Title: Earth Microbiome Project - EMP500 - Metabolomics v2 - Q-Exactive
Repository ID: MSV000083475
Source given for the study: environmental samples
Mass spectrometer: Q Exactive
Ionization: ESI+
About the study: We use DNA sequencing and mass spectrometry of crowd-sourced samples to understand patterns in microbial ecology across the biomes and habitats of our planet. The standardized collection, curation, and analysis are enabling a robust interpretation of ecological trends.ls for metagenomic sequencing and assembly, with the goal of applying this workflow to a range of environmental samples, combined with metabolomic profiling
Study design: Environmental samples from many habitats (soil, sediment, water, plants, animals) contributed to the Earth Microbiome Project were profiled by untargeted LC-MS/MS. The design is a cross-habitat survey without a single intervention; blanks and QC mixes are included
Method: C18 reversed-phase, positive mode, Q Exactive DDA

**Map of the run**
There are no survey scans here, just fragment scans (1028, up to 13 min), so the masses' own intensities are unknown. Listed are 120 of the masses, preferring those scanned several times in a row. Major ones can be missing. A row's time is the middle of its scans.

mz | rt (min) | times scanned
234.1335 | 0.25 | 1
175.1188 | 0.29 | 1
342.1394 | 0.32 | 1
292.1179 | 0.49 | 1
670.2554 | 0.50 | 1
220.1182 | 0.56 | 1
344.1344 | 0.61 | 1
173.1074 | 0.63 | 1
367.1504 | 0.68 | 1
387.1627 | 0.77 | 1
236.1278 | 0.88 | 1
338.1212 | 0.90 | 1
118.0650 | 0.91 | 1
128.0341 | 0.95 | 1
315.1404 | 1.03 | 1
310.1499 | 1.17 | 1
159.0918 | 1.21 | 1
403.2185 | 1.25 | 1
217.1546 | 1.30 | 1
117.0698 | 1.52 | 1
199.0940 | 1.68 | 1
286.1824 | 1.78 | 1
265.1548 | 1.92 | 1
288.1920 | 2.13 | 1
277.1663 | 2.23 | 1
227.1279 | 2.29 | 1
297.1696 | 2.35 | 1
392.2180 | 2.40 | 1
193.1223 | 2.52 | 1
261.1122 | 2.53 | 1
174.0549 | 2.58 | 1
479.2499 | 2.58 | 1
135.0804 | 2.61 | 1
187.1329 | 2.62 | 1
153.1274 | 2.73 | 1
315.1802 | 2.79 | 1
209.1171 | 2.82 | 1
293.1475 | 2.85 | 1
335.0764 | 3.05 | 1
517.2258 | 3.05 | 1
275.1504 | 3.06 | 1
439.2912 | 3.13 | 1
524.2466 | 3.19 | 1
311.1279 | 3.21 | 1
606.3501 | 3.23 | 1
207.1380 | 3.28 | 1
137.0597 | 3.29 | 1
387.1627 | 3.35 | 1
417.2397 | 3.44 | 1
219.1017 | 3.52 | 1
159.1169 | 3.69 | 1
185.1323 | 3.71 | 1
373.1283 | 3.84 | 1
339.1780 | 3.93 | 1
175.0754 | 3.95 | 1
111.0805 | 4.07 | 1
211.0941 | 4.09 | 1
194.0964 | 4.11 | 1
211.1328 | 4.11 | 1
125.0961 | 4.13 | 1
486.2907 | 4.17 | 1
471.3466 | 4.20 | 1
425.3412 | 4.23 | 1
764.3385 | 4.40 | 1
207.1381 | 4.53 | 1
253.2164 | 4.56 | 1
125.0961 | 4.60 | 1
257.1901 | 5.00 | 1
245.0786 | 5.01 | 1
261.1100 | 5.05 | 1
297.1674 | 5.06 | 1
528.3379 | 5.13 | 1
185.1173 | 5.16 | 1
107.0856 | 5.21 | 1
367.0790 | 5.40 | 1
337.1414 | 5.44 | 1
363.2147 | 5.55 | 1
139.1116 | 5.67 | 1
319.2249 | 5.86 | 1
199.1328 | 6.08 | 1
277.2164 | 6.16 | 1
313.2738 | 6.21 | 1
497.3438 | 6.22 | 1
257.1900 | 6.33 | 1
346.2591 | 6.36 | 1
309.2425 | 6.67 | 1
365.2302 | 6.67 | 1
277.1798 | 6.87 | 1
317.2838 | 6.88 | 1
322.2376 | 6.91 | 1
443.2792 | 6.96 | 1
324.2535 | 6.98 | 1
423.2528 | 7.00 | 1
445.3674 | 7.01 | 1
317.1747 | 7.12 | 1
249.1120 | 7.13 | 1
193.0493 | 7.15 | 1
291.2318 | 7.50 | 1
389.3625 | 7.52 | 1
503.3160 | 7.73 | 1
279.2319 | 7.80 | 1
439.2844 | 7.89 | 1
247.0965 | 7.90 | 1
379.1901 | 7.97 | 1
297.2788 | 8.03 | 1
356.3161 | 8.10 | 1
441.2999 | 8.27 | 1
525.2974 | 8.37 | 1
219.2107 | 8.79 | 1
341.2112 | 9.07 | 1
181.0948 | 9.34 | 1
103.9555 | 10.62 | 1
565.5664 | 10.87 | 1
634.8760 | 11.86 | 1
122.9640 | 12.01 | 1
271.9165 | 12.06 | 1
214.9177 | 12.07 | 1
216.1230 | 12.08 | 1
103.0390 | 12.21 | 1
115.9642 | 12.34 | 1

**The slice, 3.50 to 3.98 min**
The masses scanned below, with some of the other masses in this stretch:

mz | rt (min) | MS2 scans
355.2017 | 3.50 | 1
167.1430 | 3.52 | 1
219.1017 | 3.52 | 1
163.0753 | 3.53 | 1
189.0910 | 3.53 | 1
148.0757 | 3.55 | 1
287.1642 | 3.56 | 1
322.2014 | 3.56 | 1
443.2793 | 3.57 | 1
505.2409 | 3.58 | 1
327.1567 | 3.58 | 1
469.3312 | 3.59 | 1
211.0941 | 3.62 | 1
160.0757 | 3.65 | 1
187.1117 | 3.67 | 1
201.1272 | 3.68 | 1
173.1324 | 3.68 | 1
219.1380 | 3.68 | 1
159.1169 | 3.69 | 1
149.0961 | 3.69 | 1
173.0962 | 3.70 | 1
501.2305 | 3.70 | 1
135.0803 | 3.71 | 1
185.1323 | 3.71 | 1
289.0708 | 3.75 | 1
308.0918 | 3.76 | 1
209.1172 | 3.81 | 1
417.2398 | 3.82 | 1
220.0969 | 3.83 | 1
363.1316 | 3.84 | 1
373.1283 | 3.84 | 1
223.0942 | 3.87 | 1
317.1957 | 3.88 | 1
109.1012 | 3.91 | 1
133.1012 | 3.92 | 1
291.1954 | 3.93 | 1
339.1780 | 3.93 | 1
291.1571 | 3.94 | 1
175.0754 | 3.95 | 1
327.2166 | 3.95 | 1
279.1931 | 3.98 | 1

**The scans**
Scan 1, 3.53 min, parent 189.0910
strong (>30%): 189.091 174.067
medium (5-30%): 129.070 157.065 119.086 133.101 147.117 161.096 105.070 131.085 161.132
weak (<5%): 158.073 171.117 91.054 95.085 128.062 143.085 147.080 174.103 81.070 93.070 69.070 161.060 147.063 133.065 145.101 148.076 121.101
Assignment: The ion is C12H13O2+. (p = 1.00).
Annotated peaks: 69.070 C5H9+; 81.070 C6H9+; 91.054 C7H7+ (loss of C5H6O2); 93.070 C7H9+ (loss of C5H4O2); 105.070 C8H9+ (loss of C4H4O2); 119.086 C9H11+ (loss of C3H2O2); 128.062 C10H8+•; 129.070 C10H9+ (loss of C2H4O2); 131.085 C10H11+ (loss of C2H2O2); 133.065 C9H9O+ (loss of C3H4O); 133.101 C10H13+ (loss of C2O2); 143.085 C11H11+ (loss of CH2O2); 145.101 C11H13+ (loss of CO2); 147.080 C10H11O+ (loss of C2H2O); 157.065 C11H9O+ (loss of CH4O); 158.073 C11H10O+•; 161.060 C10H9O2+ (loss of C2H4); 161.096 C11H13O+ (loss of CO); 174.067 C11H10O2+•; 189.091 precursor

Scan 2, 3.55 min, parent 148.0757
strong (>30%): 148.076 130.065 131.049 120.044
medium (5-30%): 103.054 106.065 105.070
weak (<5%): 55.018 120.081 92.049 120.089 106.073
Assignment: The ion is C9H10NO+. (p = 1.00).
Annotated peaks: 55.018 C3H3O+ (loss of C6H7N); 103.054 C8H7+ (loss of CH3NO); 105.070 C8H9+ (loss of HNCO); 106.065 C7H8N+ (loss of C2H2O); 120.044 C7H6NO+ (loss of C2H4); 120.081 C8H10N+ (loss of CO); 130.065 C9H8N+ (loss of H2O); 131.049 C9H7O+ (loss of NH3); 148.076 precursor

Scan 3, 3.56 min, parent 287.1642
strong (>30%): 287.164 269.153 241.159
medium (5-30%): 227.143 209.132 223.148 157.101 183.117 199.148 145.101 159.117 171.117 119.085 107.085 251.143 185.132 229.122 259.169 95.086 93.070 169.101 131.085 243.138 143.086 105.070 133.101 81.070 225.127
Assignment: The ion is C18H23O3+. (p = 1.00).
Annotated peaks: 81.070 C6H9+; 93.070 C7H9+; 95.086 C7H11+; 105.070 C8H9+; 107.085 C8H11+; 119.085 C9H11+; 131.085 C10H11+; 133.101 C10H13+; 143.086 C11H11+; 145.101 C11H13+; 157.101 C12H13+; 159.117 C12H15+; 169.101 C13H13+; 171.117 C13H15+; 183.117 C14H15+; 185.132 C14H17+; 199.148 C15H19+ (loss of C3H4O3); 209.132 C16H17+ (loss of C2H6O3); 223.148 C17H19+ (loss of CH2O2 + H2O); 225.127 C16H17O+ (loss of C2H6O2); 227.143 C16H19O+ (loss of C2H4O2); 229.122 C15H17O2+ (loss of C3H6O); 241.159 C17H21O+ (loss of CH2O2); 243.138 C16H19O2+ (loss of C2H4O); 251.143 C18H19O+ (loss of 2 H2O); 259.169 C17H23O2+ (loss of CO); 269.153 C18H21O2+ (loss of H2O); 287.164 precursor

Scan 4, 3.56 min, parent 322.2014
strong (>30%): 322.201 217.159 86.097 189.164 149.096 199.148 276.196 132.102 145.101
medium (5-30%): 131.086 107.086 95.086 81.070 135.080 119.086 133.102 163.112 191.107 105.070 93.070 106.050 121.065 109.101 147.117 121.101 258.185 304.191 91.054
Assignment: The ion is C18H28NO4+. (p = 0.99).
Annotated peaks: 81.070 C6H9+; 86.097 C5H12N+; 91.054 C7H7+; 93.070 C7H9+; 95.086 C7H11+; 105.070 C8H9+; 106.050 C3H8NO3+; 107.086 C8H11+; 109.101 C8H13+; 119.086 C9H11+; 121.065 C8H9O+; 121.101 C9H13+; 131.086 C10H11+; 132.102 C6H14NO2+; 133.102 C10H13+; 135.080 C9H11O+; 145.101 C11H13+; 147.117 C11H15+; 149.096 C10H13O+; 163.112 C11H15O+; 189.164 C14H21+; 191.107 C12H15O2+; 199.148 C15H19+; 217.159 C15H21O+; 258.185 C17H24NO+ (loss of CH2O2 + H2O); 276.196 C17H26NO2+ (loss of CH2O2); 304.191 C18H26NO3+ (loss of H2O); 322.201 precursor

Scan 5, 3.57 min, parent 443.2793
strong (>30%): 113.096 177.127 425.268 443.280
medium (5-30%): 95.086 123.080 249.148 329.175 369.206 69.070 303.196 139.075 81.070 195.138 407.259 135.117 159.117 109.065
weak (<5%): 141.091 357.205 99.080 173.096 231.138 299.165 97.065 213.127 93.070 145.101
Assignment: The ion is C27H39O5+. (p = 0.97).
Annotated peaks: 69.070 C5H9+; 81.070 C6H9+; 95.086 C7H11+; 97.065 C6H9O+; 99.080 C6H11O+; 109.065 C7H9O+; 113.096 C7H13O+; 123.080 C8H11O+; 135.117 C10H15+; 139.075 C8H11O2+; 141.091 C8H13O2+; 159.117 C12H15+; 173.096 C12H13O+; 177.127 C12H17O+; 195.138 C12H19O2+; 213.127 C15H17O+; 231.138 C15H19O2+; 249.148 C15H21O3+; 299.165 C19H23O3+; 303.196 C19H27O3+; 329.175 C20H25O4+; 357.205 C22H29O4+ (loss of C5H10O); 369.206 C23H29O4+ (loss of C4H10O); 407.259 C27H35O3+ (loss of 2 H2O); 425.268 C27H37O4+ (loss of H2O); 443.280 precursor

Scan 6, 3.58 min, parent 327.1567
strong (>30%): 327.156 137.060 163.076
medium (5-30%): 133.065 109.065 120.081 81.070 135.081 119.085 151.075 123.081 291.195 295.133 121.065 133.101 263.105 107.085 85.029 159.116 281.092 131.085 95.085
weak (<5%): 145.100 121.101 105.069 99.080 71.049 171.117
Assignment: By mass alone: 171.117 C13H15+, 135.081 C9H11O+, 123.081 C8H11O+, 121.101 C9H13+, 121.065 C8H9O+, 120.081 C8H10N+, 119.085 C9H11+, 109.065 C7H9O+, 107.085 C8H11+, 99.080 C6H11O+, 95.085 C7H11+, 85.029 C4H5O2+, 81.070 C6H9+, 71.049 C4H7O+. Possible markers: 120.081 (phenylalanine immonium).

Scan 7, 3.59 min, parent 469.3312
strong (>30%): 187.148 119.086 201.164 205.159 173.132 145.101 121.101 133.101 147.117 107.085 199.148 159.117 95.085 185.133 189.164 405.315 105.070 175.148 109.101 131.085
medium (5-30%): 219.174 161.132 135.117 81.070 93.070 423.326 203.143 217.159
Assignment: The ion is C30H45O4+. (p = 1.00). Likely class: Prenol lipids.
Annotated peaks: 81.070 C6H9+; 93.070 C7H9+; 95.085 C7H11+; 105.070 C8H9+; 107.085 C8H11+; 109.101 C8H13+; 119.086 C9H11+; 121.101 C9H13+; 131.085 C10H11+; 133.101 C10H13+; 135.117 C10H15+; 145.101 C11H13+; 147.117 C11H15+; 159.117 C12H15+; 161.132 C12H17+; 173.132 C13H17+; 175.148 C13H19+; 185.133 C14H17+; 187.148 C14H19+; 189.164 C14H21+; 199.148 C15H19+; 201.164 C15H21+; 203.143 C14H19O+; 205.159 C14H21O+; 217.159 C15H21O+; 219.174 C15H23O+; 405.315 C29H41O+ (loss of CH2O2 + H2O); 423.326 C29H43O2+ (loss of CH2O2)

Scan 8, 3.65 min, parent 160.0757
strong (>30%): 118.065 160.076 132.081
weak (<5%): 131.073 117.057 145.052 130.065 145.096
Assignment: [M+H]+ of C10H9NO; probably Indole-3-acetaldehyde, O=CCc1c[nH]c2ccccc12 or a near isomer. (p = 0.75). Likely class: Indoles and derivatives.
Ranked candidates for C10H9NO [M+H]+: Indole-3-acetaldehyde, O=CCc1c[nH]c2ccccc12: 0.38; other: 0.62
Annotated peaks: 118.065 C8H8N+ (loss of C2H2O); 132.081 C9H10N+ (loss of CO); 160.076 precursor

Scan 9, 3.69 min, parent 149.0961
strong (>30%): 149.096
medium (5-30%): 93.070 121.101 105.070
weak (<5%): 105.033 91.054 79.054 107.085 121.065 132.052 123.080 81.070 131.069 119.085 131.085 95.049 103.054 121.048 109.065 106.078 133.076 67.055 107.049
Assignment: Likely formula C10H12O ([M+H]+, ion C10H13O+). (p = 0.71).
Ranked candidates for C10H12O [M+H]+: Mesitaldehyde, Cc1cc(C)c(C=O)c(C)c1: 0.05; Cuminaldehyde, CC(C)c1ccc(C=O)cc1: 0.03; 2,4,5-trimethylbenzaldehyde, Cc1cc(C)c(C=O)cc1C: 0.03; other: 0.89
Annotated peaks: 79.054 C6H7+ (loss of C4H6O); 81.070 C6H9+ (loss of C4H4O); 91.054 C7H7+ (loss of C3H6O); 93.070 C7H9+ (loss of C3H4O); 95.049 C6H7O+ (loss of C4H6); 103.054 C8H7+ (loss of C2H6O); 105.033 C7H5O+ (loss of C3H8); 105.070 C8H9+ (loss of C2H4O); 107.085 C8H11+ (loss of C2H2O); 109.065 C7H9O+ (loss of C3H4); 119.085 C9H11+ (loss of CH2O); 121.065 C8H9O+ (loss of C2H4); 121.101 C9H13+ (loss of CO); 123.080 C8H11O+ (loss of C2H2); 131.085 C10H11+ (loss of H2O); 149.096 precursor

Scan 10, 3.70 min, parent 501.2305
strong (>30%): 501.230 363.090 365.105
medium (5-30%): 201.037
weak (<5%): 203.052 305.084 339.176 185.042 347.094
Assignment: Likely formula C22H38O11 ([M+Na]+, ion C22H38NaO11+). (p = 0.98).
Ranked candidates for C22H38O11 [M+Na]+: C=CC(C)(CCC=C(C)C)OC1OC(COC2OC(CO)C(O)C(O)C2O)C(O)C(O)C1O (in silico): 0.15; C=CC(C)(CCC=C(C)C)OC1OC(CO)C(OC2OC(CO)C(O)C(O)C2O)C(O)C1O: 0.07; Jasminoside N, CC(C)=CCCC(C)=CCOC1OC(COC2OC(CO)C(O)C(O)C2O)C(O)C(O)C1O: 0.05; other: 0.73
Annotated peaks: 201.037 C6H10NaO6+; 203.052 C6H12NaO6+; 305.084 C10H18NaO9+; 363.090 C12H20NaO11+; 365.105 C12H22NaO11+; 501.230 precursor

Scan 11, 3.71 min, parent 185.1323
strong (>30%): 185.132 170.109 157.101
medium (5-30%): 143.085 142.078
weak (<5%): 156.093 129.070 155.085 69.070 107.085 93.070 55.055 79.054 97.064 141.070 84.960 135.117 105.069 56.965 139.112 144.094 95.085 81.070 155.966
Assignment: The ion is C14H17+. (p = 1.00).
Annotated peaks: 55.055 C4H7+; 69.070 C5H9+; 79.054 C6H7+; 93.070 C7H9+ (loss of C7H8); 107.085 C8H11+ (loss of C6H6); 129.070 C10H9+ (loss of C4H8); 142.078 C11H10+•; 143.085 C11H11+ (loss of C3H6); 155.085 C12H11+ (loss of C2H6); 157.101 C12H13+ (loss of C2H4); 170.109 C13H14+•; 185.132 precursor

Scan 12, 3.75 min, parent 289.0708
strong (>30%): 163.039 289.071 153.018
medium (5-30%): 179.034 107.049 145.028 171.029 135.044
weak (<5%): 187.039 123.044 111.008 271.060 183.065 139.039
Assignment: [M+H]+ of C15H12O6; probably Eriodictyol, O=C1CC(c2ccc(O)c(O)c2)Oc2cc(O)cc(O)c21 or a near isomer. (p = 0.89). Likely class: Linear 1,3-diarylpropanoids.
Ranked candidates for C15H12O6 [M+H]+: Eriodictyol, O=C1CC(c2ccc(O)c(O)c2)Oc2cc(O)cc(O)c21: 0.47; 2',3,4,4',6'-pentahydroxychalcone, O=C(C=Cc1ccc(O)c(O)c1)c1c(O)cc(O)cc1O: 0.22; other: 0.31
Annotated peaks: 107.049 C7H7O+; 123.044 C7H7O2+; 135.044 C8H7O2+; 145.028 C9H5O2+; 153.018 C7H5O4+; 163.039 C9H7O3+; 171.029 C7H7O5+; 179.034 C9H7O4+; 187.039 C11H7O3+; 289.071 precursor

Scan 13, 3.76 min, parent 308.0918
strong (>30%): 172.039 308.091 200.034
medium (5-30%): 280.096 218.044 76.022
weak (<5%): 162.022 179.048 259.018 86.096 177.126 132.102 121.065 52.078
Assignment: Best ion formula, uncertain: C18H14NO4+. (p = 0.80).
Annotated peaks: 172.039 C10H6NO2+; 179.048 C13H7O+; 200.034 C11H6NO3+; 218.044 C11H8NO4+ (loss of C7H6); 280.096 C17H14NO3+ (loss of CO); 308.091 precursor

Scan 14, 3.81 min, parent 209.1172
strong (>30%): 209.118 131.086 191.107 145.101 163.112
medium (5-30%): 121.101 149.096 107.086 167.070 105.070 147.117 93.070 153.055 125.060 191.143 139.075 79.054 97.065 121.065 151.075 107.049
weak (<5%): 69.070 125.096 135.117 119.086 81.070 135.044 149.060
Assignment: The ion is C12H17O3+. (p = 1.00).
Annotated peaks: 69.070 C5H9+; 79.054 C6H7+; 81.070 C6H9+; 93.070 C7H9+; 97.065 C6H9O+; 105.070 C8H9+; 107.049 C7H7O+; 107.086 C8H11+; 119.086 C9H11+ (loss of C3H6O3); 121.065 C8H9O+ (loss of C4H8O2); 121.101 C9H13+ (loss of C3H4O3); 125.060 C7H9O2+ (loss of C5H8O); 125.096 C8H13O+ (loss of C4H4O2); 131.086 C10H11+ (loss of C2H6O3); 135.044 C8H7O2+ (loss of C4H10O); 135.117 C10H15+ (loss of C2H2O3); 139.075 C8H11O2+ (loss of C4H6O); 145.101 C11H13+ (loss of CH2O2 + H2O); 147.117 C11H15+ (loss of CH2O3); 149.060 C9H9O2+ (loss of C3H8O); 149.096 C10H13O+ (loss of C2H4O2); 151.075 C9H11O2+ (loss of C3H6O); 153.055 C8H9O3+ (loss of C4H8); 163.112 C11H15O+ (loss of CH2O2); 167.070 C9H11O3+ (loss of C3H6); 191.107 C12H15O2+ (loss of H2O); 209.118 precursor

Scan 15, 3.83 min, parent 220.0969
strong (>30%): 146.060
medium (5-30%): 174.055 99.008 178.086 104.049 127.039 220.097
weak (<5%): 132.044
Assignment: The ion is C12H14NO3+. (p = 0.98).
Annotated peaks: 99.008 C4H3O3+; 104.049 C7H6N+; 127.039 C6H7O3+ (loss of C6H7N); 146.060 C9H8NO+ (loss of C3H6O2); 174.055 C10H8NO2+ (loss of C2H6O); 178.086 C10H12NO2+ (loss of C2H2O); 220.097 precursor

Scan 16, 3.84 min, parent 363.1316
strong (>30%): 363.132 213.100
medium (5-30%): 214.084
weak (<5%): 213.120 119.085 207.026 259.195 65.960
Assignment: Best ion formula, uncertain: C19H20N2NaO4+. (p = 0.73).
Annotated peaks: 213.100 C11H14N2NaO+; 214.084 C11H13NNaO2+; 363.132 precursor

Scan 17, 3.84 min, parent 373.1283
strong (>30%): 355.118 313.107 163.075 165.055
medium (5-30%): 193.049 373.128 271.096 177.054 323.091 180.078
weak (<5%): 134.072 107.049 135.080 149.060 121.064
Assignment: The ion is C20H21O7+. (p = 0.99).
Annotated peaks: 163.075 C10H11O2+; 165.055 C9H9O3+; 177.054 C10H9O3+; 193.049 C10H9O4+; 271.096 C16H15O4+; 313.107 C18H17O5+ (loss of C2H4O2); 323.091 C19H15O5+; 355.118 C20H19O6+ (loss of H2O); 373.128 precursor

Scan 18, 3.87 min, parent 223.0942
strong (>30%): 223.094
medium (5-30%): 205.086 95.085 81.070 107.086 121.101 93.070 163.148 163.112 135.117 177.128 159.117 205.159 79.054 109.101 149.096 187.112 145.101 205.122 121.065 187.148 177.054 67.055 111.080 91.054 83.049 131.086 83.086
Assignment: Likely formula C10H16O4 ([M+Na]+, ion C10H16NaO4+). (p = 0.76).
Annotated peaks: 67.055 C5H7+; 79.054 C6H7+; 81.070 C6H9+; 83.049 C5H7O+; 83.086 C6H11+; 91.054 C7H7+; 93.070 C7H9+; 95.085 C7H11+; 107.086 C8H11+; 109.101 C8H13+; 111.080 C7H11O+; 121.065 C8H9O+; 121.101 C9H13+; 131.086 C10H11+; 149.096 C10H13O+; 223.094 precursor

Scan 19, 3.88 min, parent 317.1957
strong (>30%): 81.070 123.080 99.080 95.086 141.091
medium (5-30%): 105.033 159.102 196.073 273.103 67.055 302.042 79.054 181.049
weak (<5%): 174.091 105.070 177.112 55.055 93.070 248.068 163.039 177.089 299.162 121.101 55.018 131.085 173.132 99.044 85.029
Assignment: The ion is C16H29O6+. (p = 1.00).
Annotated peaks: 67.055 C5H7+; 79.054 C6H7+; 81.070 C6H9+; 95.086 C7H11+; 99.080 C6H11O+; 105.033 C7H5O+; 105.070 C8H9+; 123.080 C8H11O+; 141.091 C8H13O2+; 159.102 C8H15O3+

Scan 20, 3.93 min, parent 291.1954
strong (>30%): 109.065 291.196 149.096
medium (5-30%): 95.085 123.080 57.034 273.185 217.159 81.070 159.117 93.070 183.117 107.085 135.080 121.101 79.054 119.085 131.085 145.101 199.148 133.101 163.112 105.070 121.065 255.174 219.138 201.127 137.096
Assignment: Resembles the [M+H]+ spectrum of 8-[3-oxo-2-[(E)-pent-2-enyl]cyclopenten-1-yl]octanoic acid (CCC=CCC1=C(CCCCCCCC(=O)O)CCC1=O, m/z 293.2111); the precursor differs by -H2. Formula C18H26O3, [M+H]+. Treat the relationship as a lead only.
Annotated peaks: 79.054 C6H7+; 81.070 C6H9+; 93.070 C7H9+; 95.085 C7H11+; 105.070 C8H9+; 107.085 C8H11+; 109.065 C7H9O+; 119.085 C9H11+; 121.065 C8H9O+; 121.101 C9H13+; 123.080 C8H11O+; 131.085 C10H11+; 133.101 C10H13+; 135.080 C9H11O+; 137.096 C9H13O+; 145.101 C11H13+; 149.096 C10H13O+; 159.117 C12H15+; 163.112 C11H15O+; 201.127 C14H17O+ (loss of C4H10O2); 219.138 C14H19O2+ (loss of C4H8O); 255.174 C18H23O+ (loss of 2 H2O); 273.185 C18H25O2+ (loss of H2O); 291.196 precursor

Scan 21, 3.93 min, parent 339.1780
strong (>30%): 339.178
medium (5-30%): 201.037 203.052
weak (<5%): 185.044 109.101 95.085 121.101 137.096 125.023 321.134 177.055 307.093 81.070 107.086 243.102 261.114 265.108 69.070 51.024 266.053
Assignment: Likely formula C16H28O6 ([M+Na]+, ion C16H28NaO6+). (p = 0.93).
Ranked candidates for C16H28O6 [M+Na]+: linalool glucoside, C=CC(C)(CCC=C(C)C)OC1OC(CO)C(O)C(O)C1O: 0.05; Geranyl beta-D-glucopyranoside, CC(C)=CCCC(C)=CCOC1OC(CO)C(O)C(O)C1O: 0.05; other: 0.90
Annotated peaks: 69.070 C5H9+; 81.070 C6H9+; 95.085 C7H11+; 107.086 C8H11+; 109.101 C8H13+; 121.101 C9H13+; 125.023 C6H5O3+; 137.096 C9H13O+; 177.055 C10H9O3+; 185.044 C8H9O5+; 201.037 C6H10NaO6+; 203.052 C6H12NaO6+; 339.178 precursor

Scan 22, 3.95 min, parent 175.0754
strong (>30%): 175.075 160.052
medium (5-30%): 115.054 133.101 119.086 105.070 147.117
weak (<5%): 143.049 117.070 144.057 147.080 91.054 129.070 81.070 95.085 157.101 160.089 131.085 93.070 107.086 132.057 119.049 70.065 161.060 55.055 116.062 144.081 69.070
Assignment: The ion is C11H11O2+. (p = 1.00).
Annotated peaks: 91.054 C7H7+ (loss of C4H4O2); 105.070 C8H9+ (loss of C3H2O2); 115.054 C9H7+ (loss of C2H4O2); 117.070 C9H9+ (loss of C2H2O2); 119.086 C9H11+ (loss of C2O2); 129.070 C10H9+ (loss of CH2O2); 131.085 C10H11+ (loss of CO2); 143.049 C10H7O+ (loss of CH4O); 147.080 C10H11O+ (loss of CO); 160.052 C10H8O2+•; 175.075 precursor

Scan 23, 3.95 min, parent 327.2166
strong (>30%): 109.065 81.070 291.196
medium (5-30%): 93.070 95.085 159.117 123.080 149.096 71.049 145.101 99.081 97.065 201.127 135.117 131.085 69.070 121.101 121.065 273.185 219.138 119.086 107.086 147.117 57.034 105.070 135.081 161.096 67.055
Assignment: The ion is C18H31O5+. (p = 0.98).
Annotated peaks: 57.034 C3H5O+; 67.055 C5H7+; 69.070 C5H9+; 71.049 C4H7O+; 81.070 C6H9+; 93.070 C7H9+; 95.085 C7H11+; 97.065 C6H9O+; 99.081 C6H11O+; 105.070 C8H9+; 107.086 C8H11+; 109.065 C7H9O+; 119.086 C9H11+; 121.065 C8H9O+; 121.101 C9H13+; 123.080 C8H11O+; 131.085 C10H11+; 135.081 C9H11O+; 135.117 C10H15+; 145.101 C11H13+; 147.117 C11H15+; 149.096 C10H13O+; 159.117 C12H15+; 161.096 C11H13O+; 273.185 C18H25O2+ (loss of 3 H2O); 291.196 C18H27O3+ (loss of 2 H2O)

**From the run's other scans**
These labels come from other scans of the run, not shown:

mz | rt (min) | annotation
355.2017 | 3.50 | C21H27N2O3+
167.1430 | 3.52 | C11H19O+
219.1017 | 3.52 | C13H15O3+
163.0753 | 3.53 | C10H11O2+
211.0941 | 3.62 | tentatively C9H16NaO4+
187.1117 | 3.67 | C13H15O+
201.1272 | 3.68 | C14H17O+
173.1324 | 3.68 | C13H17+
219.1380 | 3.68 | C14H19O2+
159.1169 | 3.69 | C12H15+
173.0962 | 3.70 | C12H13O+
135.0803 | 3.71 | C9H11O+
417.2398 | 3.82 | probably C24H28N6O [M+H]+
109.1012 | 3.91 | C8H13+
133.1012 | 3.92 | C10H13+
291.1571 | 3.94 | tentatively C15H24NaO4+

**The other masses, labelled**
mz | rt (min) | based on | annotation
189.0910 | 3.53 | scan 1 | C12H13O2+
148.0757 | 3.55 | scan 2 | C9H10NO+
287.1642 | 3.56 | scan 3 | C18H23O3+
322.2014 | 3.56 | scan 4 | C18H28NO4+
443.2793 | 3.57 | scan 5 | C27H39O5+
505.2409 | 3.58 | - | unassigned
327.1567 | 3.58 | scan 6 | unassigned
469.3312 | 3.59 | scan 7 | C30H45O4+
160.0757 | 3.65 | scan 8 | likely Indole-3-acetaldehyde or an isomer, C10H9NO [M+H]+
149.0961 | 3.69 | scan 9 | probably C10H12O [M+H]+
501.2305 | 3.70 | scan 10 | probably C22H38O11 [M+Na]+
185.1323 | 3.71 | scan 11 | C14H17+
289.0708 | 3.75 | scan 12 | likely Eriodictyol or an isomer, C15H12O6 [M+H]+
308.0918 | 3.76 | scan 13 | tentatively C18H14NO4+
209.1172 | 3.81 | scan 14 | C12H17O3+
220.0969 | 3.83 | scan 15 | C12H14NO3+
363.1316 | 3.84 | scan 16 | tentatively C19H20N2NaO4+
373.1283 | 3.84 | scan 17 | C20H21O7+
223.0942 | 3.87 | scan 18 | probably C10H16O4 [M+Na]+
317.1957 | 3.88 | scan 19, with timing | probably [M+H]+ of the molecule that gives 339.1780 (C16H28O6)
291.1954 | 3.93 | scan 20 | probably C18H26O3 [M+H]+
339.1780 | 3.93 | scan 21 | probably C16H28O6 [M+Na]+
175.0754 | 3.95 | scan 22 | C11H11O2+
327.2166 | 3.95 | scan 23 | C18H31O5+
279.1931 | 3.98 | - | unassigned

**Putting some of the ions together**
- At 3.93 min, 2 masses probably come from one molecule, C16H28O6: 339.1780 [M+Na]+ and 317.1957 [M+H]+.